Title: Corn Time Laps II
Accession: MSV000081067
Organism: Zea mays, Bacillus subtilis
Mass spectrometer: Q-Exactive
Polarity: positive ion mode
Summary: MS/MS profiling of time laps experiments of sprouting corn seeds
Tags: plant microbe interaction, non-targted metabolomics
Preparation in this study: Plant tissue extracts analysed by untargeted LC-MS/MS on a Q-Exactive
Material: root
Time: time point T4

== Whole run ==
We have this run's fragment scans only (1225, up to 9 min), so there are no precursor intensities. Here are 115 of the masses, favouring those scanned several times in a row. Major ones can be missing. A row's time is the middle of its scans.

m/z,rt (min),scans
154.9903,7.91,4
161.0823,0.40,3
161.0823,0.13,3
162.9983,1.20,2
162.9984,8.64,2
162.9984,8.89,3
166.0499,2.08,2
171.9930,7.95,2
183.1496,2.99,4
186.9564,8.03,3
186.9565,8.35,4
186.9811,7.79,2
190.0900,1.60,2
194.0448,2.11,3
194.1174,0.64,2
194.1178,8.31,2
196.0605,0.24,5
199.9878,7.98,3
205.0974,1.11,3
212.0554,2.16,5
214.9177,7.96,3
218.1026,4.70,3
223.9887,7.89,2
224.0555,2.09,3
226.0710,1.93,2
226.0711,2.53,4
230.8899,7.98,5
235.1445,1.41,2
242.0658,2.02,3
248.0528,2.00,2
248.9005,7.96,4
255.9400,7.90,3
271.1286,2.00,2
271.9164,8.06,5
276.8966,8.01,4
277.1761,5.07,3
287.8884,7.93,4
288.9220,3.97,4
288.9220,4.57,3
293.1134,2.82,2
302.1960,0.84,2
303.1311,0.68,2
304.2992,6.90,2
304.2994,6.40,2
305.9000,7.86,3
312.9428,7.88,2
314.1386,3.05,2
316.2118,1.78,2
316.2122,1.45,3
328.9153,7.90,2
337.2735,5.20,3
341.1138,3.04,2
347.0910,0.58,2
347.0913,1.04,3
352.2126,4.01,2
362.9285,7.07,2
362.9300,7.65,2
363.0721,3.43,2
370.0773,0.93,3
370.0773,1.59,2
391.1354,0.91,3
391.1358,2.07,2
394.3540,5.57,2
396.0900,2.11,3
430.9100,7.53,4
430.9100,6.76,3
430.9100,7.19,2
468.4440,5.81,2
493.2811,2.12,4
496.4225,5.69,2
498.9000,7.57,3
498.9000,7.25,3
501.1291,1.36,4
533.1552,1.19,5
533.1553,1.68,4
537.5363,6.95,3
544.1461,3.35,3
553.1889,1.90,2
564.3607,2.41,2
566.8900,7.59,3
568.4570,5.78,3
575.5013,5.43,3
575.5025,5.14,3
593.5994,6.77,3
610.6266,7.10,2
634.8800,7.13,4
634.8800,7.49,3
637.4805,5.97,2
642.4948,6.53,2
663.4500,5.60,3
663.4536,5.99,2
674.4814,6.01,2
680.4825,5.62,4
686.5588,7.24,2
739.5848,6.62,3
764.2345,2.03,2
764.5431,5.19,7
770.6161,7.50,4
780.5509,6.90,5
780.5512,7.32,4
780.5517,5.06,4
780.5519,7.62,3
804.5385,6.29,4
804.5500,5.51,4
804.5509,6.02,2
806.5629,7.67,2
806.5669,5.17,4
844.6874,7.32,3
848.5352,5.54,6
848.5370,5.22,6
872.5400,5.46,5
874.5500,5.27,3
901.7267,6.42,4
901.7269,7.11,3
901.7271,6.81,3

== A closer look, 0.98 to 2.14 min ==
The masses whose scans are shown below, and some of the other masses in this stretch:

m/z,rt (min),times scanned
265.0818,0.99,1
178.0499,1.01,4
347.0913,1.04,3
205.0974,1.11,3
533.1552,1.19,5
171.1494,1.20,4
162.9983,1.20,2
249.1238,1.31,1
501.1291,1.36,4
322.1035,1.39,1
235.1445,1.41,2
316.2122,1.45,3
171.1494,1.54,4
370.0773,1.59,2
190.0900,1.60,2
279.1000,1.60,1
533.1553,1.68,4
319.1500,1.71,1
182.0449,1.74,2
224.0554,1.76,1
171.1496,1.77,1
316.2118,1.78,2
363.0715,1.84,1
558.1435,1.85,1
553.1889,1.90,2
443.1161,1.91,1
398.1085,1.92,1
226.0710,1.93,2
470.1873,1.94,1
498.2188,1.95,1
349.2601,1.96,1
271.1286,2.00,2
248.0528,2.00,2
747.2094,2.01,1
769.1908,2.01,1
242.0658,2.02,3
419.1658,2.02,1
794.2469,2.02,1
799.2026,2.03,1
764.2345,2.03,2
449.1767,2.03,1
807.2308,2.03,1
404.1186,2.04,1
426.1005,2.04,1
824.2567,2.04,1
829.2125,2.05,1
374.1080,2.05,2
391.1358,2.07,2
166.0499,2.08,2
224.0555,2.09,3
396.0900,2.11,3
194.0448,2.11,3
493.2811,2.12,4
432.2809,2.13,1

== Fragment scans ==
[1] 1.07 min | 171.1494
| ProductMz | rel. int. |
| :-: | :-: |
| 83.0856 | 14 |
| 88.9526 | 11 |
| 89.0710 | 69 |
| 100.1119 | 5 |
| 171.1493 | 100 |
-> Ion C9H19N2O+, likely [M+H]+ of C9H18N2O; structure open. (p = 0.94).
Chance of each structure for C9H18N2O [M+H]+: 0.04 2-amino-N-cyclohexylpropanamide, CC(N)C(=O)NC1CCCCC1 | 0.04 2-(methylamino)-N-(1-methylcyclopentyl)acetamide, CNCC(=O)NC1(C)CCCC1 | 0.04 1-Cyclohexyl-3-ethylurea, CCNC(=O)NC1CCCCC1 | 0.88 not listed
Peak formulas, by exact mass: 83.0856: C6H11+ loss of C3H8N2O | 89.0710: C3H9N2O+ loss of C6H10 | 100.1119: C6H14N+ loss of C3H5NO | 171.1493: C9H19N2O+ precursor

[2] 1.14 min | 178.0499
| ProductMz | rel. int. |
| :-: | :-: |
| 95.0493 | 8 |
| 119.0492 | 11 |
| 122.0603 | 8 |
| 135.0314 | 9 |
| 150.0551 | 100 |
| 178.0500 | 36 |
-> Composition C9H8NO3+; not identified further. (p = 1.00).
Peak formulas, by exact mass: 95.0493: C6H7O+ loss of C3HNO2 | 119.0492: C8H7O+ loss of CHNO2 | 122.0603: C7H8NO+ loss of C2O2 | 150.0551: C8H8NO2+ loss of CO | 178.0500: C9H8NO3+ precursor

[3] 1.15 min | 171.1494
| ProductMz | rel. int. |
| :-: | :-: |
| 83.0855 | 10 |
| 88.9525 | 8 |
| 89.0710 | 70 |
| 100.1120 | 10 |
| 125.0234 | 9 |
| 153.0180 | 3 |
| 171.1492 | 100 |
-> Ion C9H19N2O+, likely [M+H]+ of C9H18N2O; structure open. (p = 0.92).
Chance of each structure for C9H18N2O [M+H]+: 0.04 2-amino-N-cyclohexylpropanamide, CC(N)C(=O)NC1CCCCC1 | 0.04 2-(methylamino)-N-(1-methylcyclopentyl)acetamide, CNCC(=O)NC1(C)CCCC1 | 0.04 1-Cyclohexyl-3-ethylurea, CCNC(=O)NC1CCCCC1 | 0.88 not listed
Peak formulas, by exact mass: 83.0855: C6H11+ loss of C3H8N2O | 89.0710: C3H9N2O+ loss of C6H10 | 100.1120: C6H14N+ loss of C3H5NO | 171.1492: C9H19N2O+ precursor

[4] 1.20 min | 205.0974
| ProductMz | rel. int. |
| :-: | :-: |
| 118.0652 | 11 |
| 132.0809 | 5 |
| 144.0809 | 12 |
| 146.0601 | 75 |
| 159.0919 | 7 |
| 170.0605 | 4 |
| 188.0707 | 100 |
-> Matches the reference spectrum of Tryptophan. Formula C11H12N2O2, ion [M+H]+, structure NC(Cc1c[nH]c2ccccc12)C(=O)O. The isomer O=C(O)CNCc1c[nH]c2ccccc12 fits about as well. (Indoles and derivatives).
Peak formulas, by exact mass: 118.0652: C8H8N+ loss of C3H5NO2 | 132.0809: C9H10N+ loss of C2H3NO2 | 144.0809: C10H10N+ loss of CH3NO2 | 146.0601: C9H8NO+ loss of C2H5NO | 159.0919: C10H11N2+ loss of CH2O2 | 170.0605: C11H8NO+ loss of H2O + NH3 | 188.0707: C11H10NO2+ loss of NH3

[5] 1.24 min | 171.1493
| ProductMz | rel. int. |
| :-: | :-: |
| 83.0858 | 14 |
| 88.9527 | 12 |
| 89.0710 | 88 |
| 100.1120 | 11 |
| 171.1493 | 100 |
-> Ion C9H19N2O+, likely [M+H]+ of C9H18N2O; structure open. (p = 0.94).
Chance of each structure for C9H18N2O [M+H]+: 0.04 2-amino-N-cyclohexylpropanamide, CC(N)C(=O)NC1CCCCC1 | 0.04 2-(methylamino)-N-(1-methylcyclopentyl)acetamide, CNCC(=O)NC1(C)CCCC1 | 0.04 1-Cyclohexyl-3-ethylurea, CCNC(=O)NC1CCCCC1 | 0.88 not listed
Peak formulas, by exact mass: 83.0858: C6H11+ loss of C3H8N2O | 89.0710: C3H9N2O+ loss of C6H10 | 100.1120: C6H14N+ loss of C3H5NO | 171.1493: C9H19N2O+ precursor

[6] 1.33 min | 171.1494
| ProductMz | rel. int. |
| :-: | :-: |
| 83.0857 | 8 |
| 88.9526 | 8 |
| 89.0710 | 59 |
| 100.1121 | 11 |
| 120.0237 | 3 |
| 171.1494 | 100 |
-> Ion C9H19N2O+, likely [M+H]+ of C9H18N2O; structure open. (p = 0.93).
Chance of each structure for C9H18N2O [M+H]+: 0.04 2-amino-N-cyclohexylpropanamide, CC(N)C(=O)NC1CCCCC1 | 0.04 2-(methylamino)-N-(1-methylcyclopentyl)acetamide, CNCC(=O)NC1(C)CCCC1 | 0.04 1-Cyclohexyl-3-ethylurea, CCNC(=O)NC1CCCCC1 | 0.88 not listed
Peak formulas, by exact mass: 83.0857: C6H11+ loss of C3H8N2O | 89.0710: C3H9N2O+ loss of C6H10 | 100.1121: C6H14N+ loss of C3H5NO | 171.1494: C9H19N2O+ precursor

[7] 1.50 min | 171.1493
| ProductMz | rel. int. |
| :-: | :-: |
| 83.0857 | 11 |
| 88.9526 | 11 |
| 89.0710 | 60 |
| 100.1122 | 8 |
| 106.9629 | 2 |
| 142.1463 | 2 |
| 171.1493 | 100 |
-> Ion C9H19N2O+, likely [M+H]+ of C9H18N2O; structure open. (p = 0.93).
Chance of each structure for C9H18N2O [M+H]+: 0.04 2-amino-N-cyclohexylpropanamide, CC(N)C(=O)NC1CCCCC1 | 0.04 2-(methylamino)-N-(1-methylcyclopentyl)acetamide, CNCC(=O)NC1(C)CCCC1 | 0.04 1-Cyclohexyl-3-ethylurea, CCNC(=O)NC1CCCCC1 | 0.88 not listed
Peak formulas, by exact mass: 83.0857: C6H11+ loss of C3H8N2O | 89.0710: C3H9N2O+ loss of C6H10 | 100.1122: C6H14N+ loss of C3H5NO | 171.1493: C9H19N2O+ precursor

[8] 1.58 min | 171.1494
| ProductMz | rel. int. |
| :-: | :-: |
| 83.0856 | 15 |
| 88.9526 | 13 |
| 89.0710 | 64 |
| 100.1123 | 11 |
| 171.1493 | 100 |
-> Ion C9H19N2O+, likely [M+H]+ of C9H18N2O; structure open. (p = 0.93).
Chance of each structure for C9H18N2O [M+H]+: 0.04 2-amino-N-cyclohexylpropanamide, CC(N)C(=O)NC1CCCCC1 | 0.04 2-(methylamino)-N-(1-methylcyclopentyl)acetamide, CNCC(=O)NC1(C)CCCC1 | 0.04 1-Cyclohexyl-3-ethylurea, CCNC(=O)NC1CCCCC1 | 0.88 not listed
Peak formulas, by exact mass: 83.0856: C6H11+ loss of C3H8N2O | 89.0710: C3H9N2O+ loss of C6H10 | 100.1123: C6H14N+ loss of C3H5NO | 171.1493: C9H19N2O+ precursor

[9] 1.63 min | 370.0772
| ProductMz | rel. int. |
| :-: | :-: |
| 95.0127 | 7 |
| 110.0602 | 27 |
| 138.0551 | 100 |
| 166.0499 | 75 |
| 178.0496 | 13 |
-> Composition C15H16NO10+; not identified further. (p = 0.97).
Peak formulas, by exact mass: 95.0127: C5H3O2+ | 110.0602: C6H8NO+ | 138.0551: C7H8NO2+ | 166.0499: C8H8NO3+ | 178.0496: C9H8NO3+ loss of C6H8O7

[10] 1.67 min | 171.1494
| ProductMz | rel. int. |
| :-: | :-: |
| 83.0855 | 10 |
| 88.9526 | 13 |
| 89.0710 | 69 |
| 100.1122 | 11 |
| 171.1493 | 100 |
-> Ion C9H19N2O+, likely [M+H]+ of C9H18N2O; structure open. (p = 0.93).
Chance of each structure for C9H18N2O [M+H]+: 0.04 2-amino-N-cyclohexylpropanamide, CC(N)C(=O)NC1CCCCC1 | 0.04 2-(methylamino)-N-(1-methylcyclopentyl)acetamide, CNCC(=O)NC1(C)CCCC1 | 0.04 1-Cyclohexyl-3-ethylurea, CCNC(=O)NC1CCCCC1 | 0.88 not listed
Peak formulas, by exact mass: 83.0855: C6H11+ loss of C3H8N2O | 89.0710: C3H9N2O+ loss of C6H10 | 100.1122: C6H14N+ loss of C3H5NO | 171.1493: C9H19N2O+ precursor

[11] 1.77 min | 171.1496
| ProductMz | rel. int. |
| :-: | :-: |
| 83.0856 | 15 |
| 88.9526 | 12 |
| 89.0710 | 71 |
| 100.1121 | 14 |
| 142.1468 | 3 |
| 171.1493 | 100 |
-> Ion C9H19N2O+, likely [M+H]+ of C9H18N2O; structure open. (p = 0.93).
Chance of each structure for C9H18N2O [M+H]+: 0.04 2-amino-N-cyclohexylpropanamide, CC(N)C(=O)NC1CCCCC1 | 0.04 2-(methylamino)-N-(1-methylcyclopentyl)acetamide, CNCC(=O)NC1(C)CCCC1 | 0.04 1-Cyclohexyl-3-ethylurea, CCNC(=O)NC1CCCCC1 | 0.88 not listed
Peak formulas, by exact mass: 83.0856: C6H11+ loss of C3H8N2O | 89.0710: C3H9N2O+ loss of C6H10 | 100.1121: C6H14N+ loss of C3H5NO | 171.1493: C9H19N2O+ precursor

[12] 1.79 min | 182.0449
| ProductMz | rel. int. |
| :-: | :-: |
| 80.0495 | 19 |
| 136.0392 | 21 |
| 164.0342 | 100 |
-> Ion C8H8NO4+, likely [M+H]+ of C8H7NO4; structure open. (p = 1.00).
Chance of each structure for C8H7NO4 [M+H]+: 0.15 4-aminophthalic acid, Nc1ccc(C(=O)O)c(C(=O)O)c1 | 0.14 DIBOA, O=C1C(O)Oc2ccccc2N1O | 0.71 not listed
Peak formulas, by exact mass: 80.0495: C5H6N+ loss of C3H2O4 | 136.0392: C7H6NO2+ loss of CH2O2 | 164.0342: C8H6NO3+ loss of H2O

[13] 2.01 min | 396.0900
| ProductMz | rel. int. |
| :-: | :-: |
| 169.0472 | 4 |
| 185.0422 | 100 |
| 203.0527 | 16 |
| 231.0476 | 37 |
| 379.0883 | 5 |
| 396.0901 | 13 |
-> [M+Na]+ of C15H19NO10; probably DIMBOA + O-Hex, COc1ccc2c(c1)OC(OC1OC(CO)C(O)C(O)C1O)C(=O)N2O or a near isomer. (p = 0.86).
Peak formulas, by exact mass: 169.0472: C6H10NaO4+ | 185.0422: C6H10NaO5+ | 203.0527: C6H12NaO6+ loss of C9H7NO4 | 231.0476: C7H12NaO7+ loss of C8H7NO3 | 396.0901: C15H19NNaO10+ precursor

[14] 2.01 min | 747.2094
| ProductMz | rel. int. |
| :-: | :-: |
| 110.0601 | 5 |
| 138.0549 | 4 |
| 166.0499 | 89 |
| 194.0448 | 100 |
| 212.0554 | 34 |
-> Tentative composition C30H39N2O20+. (p = 0.88). Class: Organooxygen compounds.
Peak formulas, by exact mass: 110.0601: C6H8NO+ | 138.0549: C7H8NO2+ | 166.0499: C8H8NO3+ | 194.0448: C9H8NO4+ | 212.0554: C9H10NO5+

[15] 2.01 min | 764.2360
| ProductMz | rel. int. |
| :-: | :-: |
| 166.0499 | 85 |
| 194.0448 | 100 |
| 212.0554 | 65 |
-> Tentatively DIMBOA + O-Hex, COc1ccc2c(c1)OC(OC1OC(CO)C(O)C(O)C1O)C(=O)N2O or a related isomer (C15H19NO10, [2M+NH4]+). Another ion of the same compound would help confirm this. (p = 0.55).
Peak formulas, by exact mass: 166.0499: C8H8NO3+ | 194.0448: C9H8NO4+ | 212.0554: C9H10NO5+

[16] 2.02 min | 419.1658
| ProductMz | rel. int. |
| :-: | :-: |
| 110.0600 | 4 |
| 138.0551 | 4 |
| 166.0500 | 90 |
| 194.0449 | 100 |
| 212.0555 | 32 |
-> Ion C17H27N2O10+, likely [M+NH4]+ of C17H23NO10; structure open. (p = 0.84).
Peak formulas, by exact mass: 110.0600: C6H8NO+ | 138.0551: C7H8NO2+ | 166.0500: C8H8NO3+ | 194.0449: C9H8NO4+ | 212.0555: C9H10NO5+

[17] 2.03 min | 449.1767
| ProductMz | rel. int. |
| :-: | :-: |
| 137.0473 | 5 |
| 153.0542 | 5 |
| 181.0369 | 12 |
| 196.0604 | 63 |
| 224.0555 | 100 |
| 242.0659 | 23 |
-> Ion C18H29N2O11+, likely [M+NH4]+ of C18H25NO11; structure open. (p = 0.76).
Peak formulas, by exact mass: 153.0542: C8H9O3+ | 181.0369: C8H7NO4+• | 196.0604: C9H10NO4+ | 224.0555: C10H10NO5+ | 242.0659: C10H12NO6+

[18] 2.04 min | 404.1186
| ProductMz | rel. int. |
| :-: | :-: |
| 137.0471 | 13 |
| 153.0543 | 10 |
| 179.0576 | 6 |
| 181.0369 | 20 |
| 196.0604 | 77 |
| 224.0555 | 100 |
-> Tentatively COc1ccc2c(c1OC)OC(OC1OC(CO)C(O)C(O)C1O)C(=O)N2O or a related isomer (C16H21NO11, [M+H]+). (p = 0.58). Class: Organooxygen compounds.
Peak formulas, by exact mass: 137.0471: C7H7NO2+• | 153.0543: C8H9O3+ | 181.0369: C8H7NO4+• | 196.0604: C9H10NO4+ | 224.0555: C10H10NO5+ loss of C6H12O6

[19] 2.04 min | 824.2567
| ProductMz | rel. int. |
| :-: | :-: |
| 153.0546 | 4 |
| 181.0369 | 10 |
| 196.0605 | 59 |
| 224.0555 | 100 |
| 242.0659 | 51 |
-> Appears at about the same time as scan 18, and together they fit one molecule, C16H21NO11, as [M+H]+ there and [2M+NH4]+ here. So this ion is probably C32H46N3O22+.
Peak formulas, by exact mass: 153.0546: C8H9O3+ | 196.0605: C9H10NO4+ | 224.0555: C10H10NO5+ | 242.0659: C10H12NO6+

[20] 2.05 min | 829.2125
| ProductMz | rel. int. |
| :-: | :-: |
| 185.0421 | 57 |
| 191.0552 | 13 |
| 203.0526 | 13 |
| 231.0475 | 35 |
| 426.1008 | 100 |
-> Appears at about the same time as scan 18, and together they fit one molecule, C16H21NO11, as [M+H]+ there and [2M+Na]+ here. That would make the ion C32H42N2NaO22+.
Peak formulas, by exact mass: 185.0421: C6H10NaO5+ | 191.0552: C7H11O6+ | 203.0526: C6H12NaO6+ | 231.0475: C7H12NaO7+

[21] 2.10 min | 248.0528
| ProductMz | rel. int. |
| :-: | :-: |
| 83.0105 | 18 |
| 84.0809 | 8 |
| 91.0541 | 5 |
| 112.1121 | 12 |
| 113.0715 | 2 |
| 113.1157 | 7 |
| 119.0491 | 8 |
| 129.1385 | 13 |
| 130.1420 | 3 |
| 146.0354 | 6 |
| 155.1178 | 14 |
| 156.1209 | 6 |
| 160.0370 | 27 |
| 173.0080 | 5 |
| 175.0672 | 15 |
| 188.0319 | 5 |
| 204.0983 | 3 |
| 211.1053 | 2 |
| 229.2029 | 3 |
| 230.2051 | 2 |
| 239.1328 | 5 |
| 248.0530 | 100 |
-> Composition C10H11NNaO5+; not identified further. Another ion of the same compound would help confirm this.

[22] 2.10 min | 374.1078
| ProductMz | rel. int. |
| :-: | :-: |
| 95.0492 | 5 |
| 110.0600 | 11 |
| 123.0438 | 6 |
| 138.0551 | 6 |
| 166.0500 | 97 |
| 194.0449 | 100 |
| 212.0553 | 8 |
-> Comes out with scan 13, and together they fit one molecule, C15H19NO10, as [M+Na]+ there and [M+H]+ here. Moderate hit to DIMBOA + O-Hex, O1c2cc(OC)ccc2N(O)C(=O)C1OC1OC(CO)C(O)C(O)C1O; C15H19NO10 as [M+H]+. The formula is firmer than the structure. Compound class: Organic oxygen compounds / Organooxygen compounds.
Peak formulas, by exact mass: 95.0492: C6H7O+ | 110.0600: C6H8NO+ | 138.0551: C7H8NO2+ | 166.0500: C8H8NO3+ | 194.0449: C9H8NO4+ loss of C6H12O6 | 212.0553: C9H10NO5+ loss of C6H10O5

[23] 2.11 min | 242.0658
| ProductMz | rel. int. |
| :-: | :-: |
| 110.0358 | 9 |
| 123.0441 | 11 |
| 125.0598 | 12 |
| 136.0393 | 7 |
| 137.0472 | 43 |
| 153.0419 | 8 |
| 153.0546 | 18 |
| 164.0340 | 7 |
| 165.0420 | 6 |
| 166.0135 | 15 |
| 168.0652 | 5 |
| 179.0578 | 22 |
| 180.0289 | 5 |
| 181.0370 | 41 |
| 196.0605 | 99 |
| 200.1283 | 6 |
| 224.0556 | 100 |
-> Ion C10H12NO6+, likely [M+H]+ of C10H11NO6; structure open. (p = 0.99).
Chance of each structure for C10H11NO6 [M+H]+: 0.15 2,4-Dihydroxy-7,8-dimethoxy-2H-1,4-benzoxazin-3(4H)-one, COc1ccc2c(c1OC)OC(O)C(=O)N2O | 0.08 2,4-Dihydroxy-6,7-dimethoxy-2H-1,4-benzoxazin-3(4H)-one, COc1cc2c(cc1OC)N(O)C(=O)C(O)O2 | 0.04 COc1cc(CC(=O)O)c([N+](=O)[O-])cc1OC | 0.73 not listed
Peak formulas, by exact mass: 123.0441: C7H7O2+ loss of C3H5NO4 | 125.0598: C7H9O2+ loss of C3H3NO4 | 136.0393: C7H6NO2+ loss of C3H6O4 | 137.0472: C7H7NO2+• | 153.0546: C8H9O3+ loss of C2H3NO3 | 164.0340: C8H6NO3+ loss of C2H6O3 | 166.0135: C7H4NO4+ loss of C3H8O2 | 168.0652: C8H10NO3+ loss of C2H2O3 | 179.0578: C9H9NO3+• | 180.0289: C8H6NO4+ loss of C2H6O2 | 181.0370: C8H7NO4+• | 196.0605: C9H10NO4+ loss of CH2O2 | 224.0556: C10H10NO5+ loss of H2O

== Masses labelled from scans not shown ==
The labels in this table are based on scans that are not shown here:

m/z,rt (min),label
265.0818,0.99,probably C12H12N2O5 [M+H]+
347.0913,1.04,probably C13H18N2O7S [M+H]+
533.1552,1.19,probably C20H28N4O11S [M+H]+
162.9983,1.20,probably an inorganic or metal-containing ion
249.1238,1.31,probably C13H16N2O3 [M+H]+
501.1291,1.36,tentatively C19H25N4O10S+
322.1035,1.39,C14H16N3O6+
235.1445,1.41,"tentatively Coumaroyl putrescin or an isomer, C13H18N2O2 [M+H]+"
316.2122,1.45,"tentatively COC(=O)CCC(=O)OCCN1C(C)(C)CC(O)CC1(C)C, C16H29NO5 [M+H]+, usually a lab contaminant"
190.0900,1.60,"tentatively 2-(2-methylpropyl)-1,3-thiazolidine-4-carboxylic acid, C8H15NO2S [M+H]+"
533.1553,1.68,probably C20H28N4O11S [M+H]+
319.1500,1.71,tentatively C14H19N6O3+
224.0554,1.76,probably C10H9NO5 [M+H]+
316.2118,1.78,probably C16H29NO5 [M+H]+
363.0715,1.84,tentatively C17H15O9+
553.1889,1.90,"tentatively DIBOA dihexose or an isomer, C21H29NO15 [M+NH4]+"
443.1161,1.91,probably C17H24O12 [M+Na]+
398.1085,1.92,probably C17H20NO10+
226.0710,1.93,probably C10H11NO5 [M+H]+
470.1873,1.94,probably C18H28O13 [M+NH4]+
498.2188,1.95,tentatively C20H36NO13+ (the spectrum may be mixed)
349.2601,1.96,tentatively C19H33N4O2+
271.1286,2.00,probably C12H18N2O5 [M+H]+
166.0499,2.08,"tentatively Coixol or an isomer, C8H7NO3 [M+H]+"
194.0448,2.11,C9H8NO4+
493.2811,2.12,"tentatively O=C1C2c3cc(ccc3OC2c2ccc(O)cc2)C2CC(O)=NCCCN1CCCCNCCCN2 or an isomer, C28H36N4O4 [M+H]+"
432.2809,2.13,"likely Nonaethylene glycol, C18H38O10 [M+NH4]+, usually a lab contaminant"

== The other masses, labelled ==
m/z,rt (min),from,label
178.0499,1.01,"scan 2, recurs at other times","C9H8NO3+ (perhaps background, or a peak's tail)"
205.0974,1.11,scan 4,"putatively Tryptophan or an isomer, C11H12N2O2 [M+H]+"
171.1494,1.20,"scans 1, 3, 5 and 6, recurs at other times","probably C9H18N2O [M+H]+ (perhaps background, or a peak's tail)"
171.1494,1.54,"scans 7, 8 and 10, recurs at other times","probably C9H18N2O [M+H]+ (perhaps background, or a peak's tail)"
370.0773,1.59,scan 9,C15H16NO10+
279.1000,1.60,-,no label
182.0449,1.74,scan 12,probably C8H7NO4 [M+H]+
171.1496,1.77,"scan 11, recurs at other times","probably C9H18N2O [M+H]+ (perhaps background, or a peak's tail)"
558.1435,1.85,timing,probably [M+Na]+ of the molecule that gives 553.1889 (tentatively DIBOA dihexose or an isomer)
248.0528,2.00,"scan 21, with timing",probably [M+Na]+ of the molecule that gives 226.0710 (C10H11NO5)
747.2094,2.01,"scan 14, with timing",probably [2M+H]+ of the molecule that gives 764.2345 (tentatively DIMBOA + O-Hex or an isomer)
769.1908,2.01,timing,probably [2M+Na]+ of the molecule that gives 764.2345 (tentatively DIMBOA + O-Hex or an isomer)
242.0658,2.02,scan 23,probably C10H11NO6 [M+H]+
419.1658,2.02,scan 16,probably C17H23NO10 [M+NH4]+
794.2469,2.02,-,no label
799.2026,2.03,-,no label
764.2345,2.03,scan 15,"tentatively DIMBOA + O-Hex or an isomer, C15H19NO10 [2M+NH4]+"
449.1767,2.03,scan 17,probably C18H25NO11 [M+NH4]+
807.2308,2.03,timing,probably [2M+H]+ of the molecule that gives 404.1186 (C16H21NO11)
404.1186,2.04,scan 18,"tentatively COc1ccc2c(c1OC)OC(OC1OC(CO)C(O)C(O)C1O)C(=O)N2O or an isomer, C16H21NO11 [M+H]+"
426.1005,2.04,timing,probably [M+Na]+ of the molecule that gives 404.1186 (C16H21NO11)
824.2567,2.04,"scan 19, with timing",probably [2M+NH4]+ of the molecule that gives 404.1186 (C16H21NO11)
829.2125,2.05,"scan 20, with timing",probably [2M+Na]+ of the molecule that gives 404.1186 (C16H21NO11)
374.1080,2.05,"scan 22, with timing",probably [M+H]+ of the molecule that gives 396.0900 (likely DIMBOA + O-Hex or an isomer)
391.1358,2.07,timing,probably [M+NH4]+ of the molecule that gives 396.0900 (likely DIMBOA + O-Hex or an isomer)
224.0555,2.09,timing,probably [M+H-H2O]+ of the molecule that gives 242.0658 (C10H11NO6)
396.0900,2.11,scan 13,"likely DIMBOA + O-Hex or an isomer, C15H19NO10 [M+Na]+"

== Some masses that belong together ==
- At 1.90 min, 2 masses probably come from one molecule, tentatively DIBOA dihexose or an isomer (C21H29NO15): 553.1889 [M+NH4]+ and 558.1435 [M+Na]+.
- At 1.93 min, 2 masses probably come from one molecule, C10H11NO5: 226.0710 [M+H]+ and 248.0528 [M+Na]+.
- At 2.02 min, 2 masses probably come from one molecule, C10H11NO6: 242.0658 [M+H]+ and 224.0555 [M+H-H2O]+.
- At 2.03 min, 3 masses probably come from one molecule, tentatively DIMBOA + O-Hex or an isomer (C15H19NO10): 764.2345 [2M+NH4]+, 747.2094 [2M+H]+ and 769.1908 [2M+Na]+.
- At 2.04 min, 5 masses probably come from one molecule, tentatively COc1ccc2c(c1OC)OC(OC1OC(CO)C(O)C(O)C1O)C(=O)N2O or an isomer (C16H21NO11): 404.1186 [M+H]+, 426.1005 [M+Na]+, 807.2308 [2M+H]+, 829.2125 [2M+Na]+ and 824.2567 [2M+NH4]+.
- At 2.11 min, 3 masses probably come from one molecule, likely DIMBOA + O-Hex or an isomer (C15H19NO10): 396.0900 [M+Na]+, 374.1080 [M+H]+ and 391.1358 [M+NH4]+.